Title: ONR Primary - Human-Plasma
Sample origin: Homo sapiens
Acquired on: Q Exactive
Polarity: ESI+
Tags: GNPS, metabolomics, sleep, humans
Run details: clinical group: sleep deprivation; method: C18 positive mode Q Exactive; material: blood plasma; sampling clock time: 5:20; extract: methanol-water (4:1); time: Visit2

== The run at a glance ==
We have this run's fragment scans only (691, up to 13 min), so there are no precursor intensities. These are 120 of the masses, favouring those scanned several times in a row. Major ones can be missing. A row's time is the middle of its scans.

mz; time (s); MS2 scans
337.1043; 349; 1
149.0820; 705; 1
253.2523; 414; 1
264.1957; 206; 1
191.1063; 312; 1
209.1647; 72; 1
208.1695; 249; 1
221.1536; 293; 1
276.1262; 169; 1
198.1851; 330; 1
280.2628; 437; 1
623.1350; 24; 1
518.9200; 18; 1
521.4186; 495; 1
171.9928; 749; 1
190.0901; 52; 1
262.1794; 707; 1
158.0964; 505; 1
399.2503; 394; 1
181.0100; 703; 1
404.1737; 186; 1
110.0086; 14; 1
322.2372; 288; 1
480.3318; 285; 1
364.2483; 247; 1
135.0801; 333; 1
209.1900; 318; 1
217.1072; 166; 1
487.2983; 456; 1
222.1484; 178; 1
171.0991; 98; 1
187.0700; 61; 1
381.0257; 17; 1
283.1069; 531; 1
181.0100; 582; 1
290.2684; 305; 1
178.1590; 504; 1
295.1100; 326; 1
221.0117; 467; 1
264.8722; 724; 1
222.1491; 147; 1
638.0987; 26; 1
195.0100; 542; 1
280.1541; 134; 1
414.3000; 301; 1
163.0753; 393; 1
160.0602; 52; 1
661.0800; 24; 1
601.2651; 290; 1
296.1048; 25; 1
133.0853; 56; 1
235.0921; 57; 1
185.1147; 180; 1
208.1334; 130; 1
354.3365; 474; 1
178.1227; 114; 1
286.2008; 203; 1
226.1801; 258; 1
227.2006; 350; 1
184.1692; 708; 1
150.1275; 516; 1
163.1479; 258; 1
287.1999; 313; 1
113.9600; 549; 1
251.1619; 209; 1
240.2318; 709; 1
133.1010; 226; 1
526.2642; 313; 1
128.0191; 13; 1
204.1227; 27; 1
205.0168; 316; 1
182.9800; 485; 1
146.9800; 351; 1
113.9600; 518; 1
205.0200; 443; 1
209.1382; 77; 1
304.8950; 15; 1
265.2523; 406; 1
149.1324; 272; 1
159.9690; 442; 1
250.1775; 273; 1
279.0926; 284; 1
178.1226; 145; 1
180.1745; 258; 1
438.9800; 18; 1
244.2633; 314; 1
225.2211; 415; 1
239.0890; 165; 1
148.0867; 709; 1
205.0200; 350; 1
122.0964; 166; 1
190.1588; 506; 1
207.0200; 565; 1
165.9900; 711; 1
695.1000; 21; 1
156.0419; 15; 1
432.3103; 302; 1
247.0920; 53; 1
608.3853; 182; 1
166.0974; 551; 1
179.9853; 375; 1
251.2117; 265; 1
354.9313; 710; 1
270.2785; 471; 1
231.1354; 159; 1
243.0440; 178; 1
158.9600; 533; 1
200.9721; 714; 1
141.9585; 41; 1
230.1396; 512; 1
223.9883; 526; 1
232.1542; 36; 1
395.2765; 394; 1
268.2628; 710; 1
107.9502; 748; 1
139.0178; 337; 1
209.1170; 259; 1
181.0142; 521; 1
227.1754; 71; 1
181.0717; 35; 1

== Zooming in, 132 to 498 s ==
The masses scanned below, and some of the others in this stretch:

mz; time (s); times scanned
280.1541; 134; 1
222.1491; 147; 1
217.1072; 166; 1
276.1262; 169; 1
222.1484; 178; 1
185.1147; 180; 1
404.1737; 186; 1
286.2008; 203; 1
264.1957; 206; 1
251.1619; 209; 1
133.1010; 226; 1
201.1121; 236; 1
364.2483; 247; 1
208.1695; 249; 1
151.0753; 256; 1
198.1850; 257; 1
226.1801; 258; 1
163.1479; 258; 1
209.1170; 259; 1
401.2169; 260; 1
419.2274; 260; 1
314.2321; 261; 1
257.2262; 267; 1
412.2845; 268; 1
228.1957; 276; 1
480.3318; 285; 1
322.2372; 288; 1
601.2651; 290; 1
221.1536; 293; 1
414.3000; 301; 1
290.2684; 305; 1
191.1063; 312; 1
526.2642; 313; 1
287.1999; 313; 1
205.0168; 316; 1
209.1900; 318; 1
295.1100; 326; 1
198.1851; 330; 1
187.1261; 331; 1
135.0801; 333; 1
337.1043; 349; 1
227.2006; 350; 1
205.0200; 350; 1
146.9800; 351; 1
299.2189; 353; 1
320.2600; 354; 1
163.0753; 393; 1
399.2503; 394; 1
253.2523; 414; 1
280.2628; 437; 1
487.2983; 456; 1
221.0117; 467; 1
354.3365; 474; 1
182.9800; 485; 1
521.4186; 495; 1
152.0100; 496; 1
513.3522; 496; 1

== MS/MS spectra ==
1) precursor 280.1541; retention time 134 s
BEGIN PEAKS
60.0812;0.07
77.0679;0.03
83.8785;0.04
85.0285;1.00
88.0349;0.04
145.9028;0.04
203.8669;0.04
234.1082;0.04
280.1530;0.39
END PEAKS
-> Best ion formula, uncertain: C15H22NO4+. Confidence 0.88.

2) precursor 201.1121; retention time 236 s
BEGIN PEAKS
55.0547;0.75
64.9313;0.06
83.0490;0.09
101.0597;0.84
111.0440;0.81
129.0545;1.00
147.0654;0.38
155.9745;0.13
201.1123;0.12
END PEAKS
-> Composition C10H17O4+; not identified further. Confidence 1.00.

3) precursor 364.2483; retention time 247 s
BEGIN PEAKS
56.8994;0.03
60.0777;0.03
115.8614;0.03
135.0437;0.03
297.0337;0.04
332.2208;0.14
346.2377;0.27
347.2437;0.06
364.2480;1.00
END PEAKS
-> Composition C21H34NO4+; not identified further. Confidence 0.99.

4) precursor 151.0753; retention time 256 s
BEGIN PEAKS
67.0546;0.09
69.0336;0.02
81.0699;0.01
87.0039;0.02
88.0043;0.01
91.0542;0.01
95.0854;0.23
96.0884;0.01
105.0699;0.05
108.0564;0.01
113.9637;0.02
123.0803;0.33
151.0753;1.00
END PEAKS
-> Composition C9H11O2+; not identified further. Confidence 1.00.

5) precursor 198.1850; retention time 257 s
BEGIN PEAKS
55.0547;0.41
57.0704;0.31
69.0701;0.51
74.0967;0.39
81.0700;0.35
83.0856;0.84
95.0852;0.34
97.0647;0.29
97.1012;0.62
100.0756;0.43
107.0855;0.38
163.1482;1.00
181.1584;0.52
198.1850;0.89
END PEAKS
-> Composition C12H24NO+; not identified further. Confidence 1.00.

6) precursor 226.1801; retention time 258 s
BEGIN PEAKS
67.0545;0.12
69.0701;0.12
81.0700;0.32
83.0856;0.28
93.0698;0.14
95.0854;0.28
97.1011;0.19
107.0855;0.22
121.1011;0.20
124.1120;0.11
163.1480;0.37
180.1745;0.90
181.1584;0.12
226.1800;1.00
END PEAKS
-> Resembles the [M+H-H2O]+ spectrum of FA 13:1;O2 (m/z 227.1642); the precursor differs by +HN -O. That gives C13H24NO2+. Likely change: O replaced by NH (such as acid to amide). The scaffold is a hypothesis.

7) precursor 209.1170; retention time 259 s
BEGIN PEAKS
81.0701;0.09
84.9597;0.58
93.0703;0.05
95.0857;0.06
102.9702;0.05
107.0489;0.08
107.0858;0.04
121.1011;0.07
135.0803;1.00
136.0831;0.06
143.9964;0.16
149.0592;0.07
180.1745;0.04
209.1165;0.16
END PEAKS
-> Composition C12H17O3+; not identified further. Confidence 0.99.

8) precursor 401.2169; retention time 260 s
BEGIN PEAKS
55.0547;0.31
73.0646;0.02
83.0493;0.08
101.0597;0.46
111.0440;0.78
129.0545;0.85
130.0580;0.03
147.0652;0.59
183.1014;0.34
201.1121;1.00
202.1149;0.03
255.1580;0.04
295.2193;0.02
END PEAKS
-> Composition C20H33O8+; not identified further. Confidence 1.00. Class: Carboxylic acids and derivatives.

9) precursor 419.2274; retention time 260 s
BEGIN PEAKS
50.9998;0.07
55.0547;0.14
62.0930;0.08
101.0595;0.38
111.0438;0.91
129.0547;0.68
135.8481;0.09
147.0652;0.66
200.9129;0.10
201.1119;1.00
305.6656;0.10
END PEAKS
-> [M+H]+ of C20H34O9; best candidate, uncertain: (AA-BD)2 linear, O=C(O)CCCCC(=O)OCCCCOC(=O)CCCCC(=O)OCCCCO. Confidence 0.60. Class: Hydroxy acids and derivatives.
Possible structures for C20H34O9 [M+H]+ (probability):
(AA-BD)2 linear, O=C(O)CCCCC(=O)OCCCCOC(=O)CCCCC(=O)OCCCCO 60%
something else 40%

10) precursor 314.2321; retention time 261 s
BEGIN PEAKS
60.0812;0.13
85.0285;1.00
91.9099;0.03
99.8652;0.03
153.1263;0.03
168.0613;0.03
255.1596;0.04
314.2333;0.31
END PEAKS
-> Level 3: CAR 10:1 | C17H31NO4 | [M+H]+.

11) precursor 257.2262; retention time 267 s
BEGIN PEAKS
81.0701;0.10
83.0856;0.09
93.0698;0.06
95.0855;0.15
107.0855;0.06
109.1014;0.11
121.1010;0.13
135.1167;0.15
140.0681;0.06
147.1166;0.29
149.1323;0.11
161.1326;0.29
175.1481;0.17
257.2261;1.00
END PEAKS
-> Composition C19H29+; not identified further. Confidence 1.00. Class: Steroids and steroid derivatives.
Possible structures (probability):
Androstane-3,17-diol, CC12CCC3C(CCC4CC(O)CCC43C)C1CCC2O as [M+H-2H2O]+ 17%
CC12CCCC1C1CC=C3CC(O)CCC3(C)C1CC2 as [M+H-H2O]+ 9%
CC12CCCC=C1CCC1C2CCC2(C)C(O)CCC12 as [M+H-H2O]+ 9%
something else 65%

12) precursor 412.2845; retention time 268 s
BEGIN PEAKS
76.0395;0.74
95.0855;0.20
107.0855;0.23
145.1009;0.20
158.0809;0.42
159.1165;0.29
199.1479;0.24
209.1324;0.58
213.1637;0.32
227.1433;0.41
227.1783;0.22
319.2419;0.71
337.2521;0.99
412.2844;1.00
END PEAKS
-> Composition C26H38NO3+; not identified further. Confidence 0.99. Class: Steroids and steroid derivatives.

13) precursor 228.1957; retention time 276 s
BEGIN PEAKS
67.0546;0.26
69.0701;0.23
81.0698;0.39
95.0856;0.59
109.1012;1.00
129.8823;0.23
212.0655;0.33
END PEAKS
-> C13H26NO2+; most likely C13H22O2 as [M+NH4]+. No structure assigned. This scan alone may not settle the call. Confidence 0.81.
Possible structures for C13H22O2 [M+NH4]+ (probability):
1,5-Dimethyl-1-vinylhex-4-enyl propionate, C=CC(C)(CCC=C(C)C)OC(=O)CC 13%
2-(2,2-dimethyl-6-methylidenecyclohexyl)ethyl acetate, C=C1CCCC(C)(C)C1CCOC(C)=O 4%
something else 83%

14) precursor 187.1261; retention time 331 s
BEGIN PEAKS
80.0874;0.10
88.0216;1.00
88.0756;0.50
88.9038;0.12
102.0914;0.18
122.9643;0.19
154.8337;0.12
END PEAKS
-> Unassigned.

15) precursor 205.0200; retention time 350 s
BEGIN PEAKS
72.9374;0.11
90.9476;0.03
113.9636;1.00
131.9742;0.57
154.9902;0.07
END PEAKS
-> Likely inorganic or metal-containing ion. Confidence 0.80.

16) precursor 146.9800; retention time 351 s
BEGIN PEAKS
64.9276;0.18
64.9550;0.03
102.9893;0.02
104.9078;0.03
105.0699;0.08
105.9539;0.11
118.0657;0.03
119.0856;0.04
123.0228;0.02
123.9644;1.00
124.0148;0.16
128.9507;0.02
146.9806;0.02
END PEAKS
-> Likely inorganic or metal-containing ion. This scan alone may not settle the call. Confidence 0.78.

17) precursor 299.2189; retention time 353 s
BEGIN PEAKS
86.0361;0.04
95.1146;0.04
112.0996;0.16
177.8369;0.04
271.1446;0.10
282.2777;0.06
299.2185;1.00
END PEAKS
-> Composition C15H32NaO4+; not identified further. This ion alone may not settle the call.

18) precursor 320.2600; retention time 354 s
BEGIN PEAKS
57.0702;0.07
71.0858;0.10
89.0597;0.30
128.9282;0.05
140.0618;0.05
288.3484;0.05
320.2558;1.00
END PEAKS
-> Low-mass fragments fit 89.0597 C4H9O2+, 71.0858 C5H11+, 57.0702 C4H9+. Possible markers: 89.0597 (polyethylene glycol unit).

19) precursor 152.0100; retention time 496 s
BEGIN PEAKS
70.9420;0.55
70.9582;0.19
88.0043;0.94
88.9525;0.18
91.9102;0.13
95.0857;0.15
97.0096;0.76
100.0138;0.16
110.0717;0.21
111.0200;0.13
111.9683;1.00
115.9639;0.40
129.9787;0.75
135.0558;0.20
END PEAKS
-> No confident match or formula.

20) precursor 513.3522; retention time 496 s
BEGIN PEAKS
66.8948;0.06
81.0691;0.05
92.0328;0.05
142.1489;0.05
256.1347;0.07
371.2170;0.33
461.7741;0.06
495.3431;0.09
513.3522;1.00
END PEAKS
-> Losses from the precursor: H2O to 495.3431. Candidate ion formulas, none certain: C27H49N2O7+ 0.67. The first would be C27H48N2O7 as [M+H]+.

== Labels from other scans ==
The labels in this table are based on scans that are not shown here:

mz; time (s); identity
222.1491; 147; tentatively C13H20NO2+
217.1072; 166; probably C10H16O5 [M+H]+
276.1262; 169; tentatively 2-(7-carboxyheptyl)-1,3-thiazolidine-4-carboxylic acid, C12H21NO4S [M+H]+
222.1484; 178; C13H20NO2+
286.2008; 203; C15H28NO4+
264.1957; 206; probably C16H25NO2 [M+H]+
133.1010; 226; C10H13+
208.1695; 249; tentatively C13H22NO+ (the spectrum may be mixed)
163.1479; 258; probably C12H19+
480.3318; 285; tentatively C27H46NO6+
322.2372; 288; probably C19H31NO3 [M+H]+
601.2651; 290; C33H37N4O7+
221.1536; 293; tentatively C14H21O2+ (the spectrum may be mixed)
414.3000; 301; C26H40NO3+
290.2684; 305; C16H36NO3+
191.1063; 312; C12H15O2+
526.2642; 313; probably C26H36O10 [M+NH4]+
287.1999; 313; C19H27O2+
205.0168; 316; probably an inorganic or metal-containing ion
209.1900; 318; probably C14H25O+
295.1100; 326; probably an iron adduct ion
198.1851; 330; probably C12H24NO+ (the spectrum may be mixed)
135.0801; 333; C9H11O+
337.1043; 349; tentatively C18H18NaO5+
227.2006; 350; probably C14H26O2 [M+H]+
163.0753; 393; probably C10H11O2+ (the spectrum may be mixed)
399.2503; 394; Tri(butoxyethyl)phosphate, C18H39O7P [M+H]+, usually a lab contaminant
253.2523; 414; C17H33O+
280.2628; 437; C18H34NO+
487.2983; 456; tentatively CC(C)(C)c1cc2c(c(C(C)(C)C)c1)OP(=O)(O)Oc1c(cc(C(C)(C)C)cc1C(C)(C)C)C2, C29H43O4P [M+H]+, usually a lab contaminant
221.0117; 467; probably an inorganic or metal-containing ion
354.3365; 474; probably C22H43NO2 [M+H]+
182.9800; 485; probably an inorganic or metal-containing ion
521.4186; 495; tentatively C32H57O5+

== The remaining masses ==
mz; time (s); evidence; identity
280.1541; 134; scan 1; tentatively C15H22NO4+
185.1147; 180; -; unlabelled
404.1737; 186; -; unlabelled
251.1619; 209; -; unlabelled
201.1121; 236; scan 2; C10H17O4+
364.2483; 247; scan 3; C21H34NO4+
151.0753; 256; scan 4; C9H11O2+
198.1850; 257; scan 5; C12H24NO+
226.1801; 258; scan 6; C13H24NO2+
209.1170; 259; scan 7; C12H17O3+
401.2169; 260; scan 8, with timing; probably [M+H-H2O]+ of the molecule that gives 419.2274 (tentatively (AA-BD)2 linear), usually a lab contaminant
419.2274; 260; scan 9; tentatively (AA-BD)2 linear, C20H34O9 [M+H]+, usually a lab contaminant
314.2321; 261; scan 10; CAR 10:1, C17H31NO4 [M+H]+
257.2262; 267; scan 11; C19H29+
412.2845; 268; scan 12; C26H38NO3+
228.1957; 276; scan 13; probably C13H22O2 [M+NH4]+
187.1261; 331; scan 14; unlabelled
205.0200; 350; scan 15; probably an inorganic or metal-containing ion
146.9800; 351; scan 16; probably an inorganic or metal-containing ion
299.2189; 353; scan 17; probably C15H32NaO4+
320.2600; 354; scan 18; unlabelled
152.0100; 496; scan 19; unlabelled
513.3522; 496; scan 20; unlabelled

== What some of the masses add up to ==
- At 260 s, 2 masses probably come from one molecule, tentatively (AA-BD)2 linear (C20H34O9), usually a lab contaminant: 419.2274 [M+H]+ and 401.2169 [M+H-H2O]+.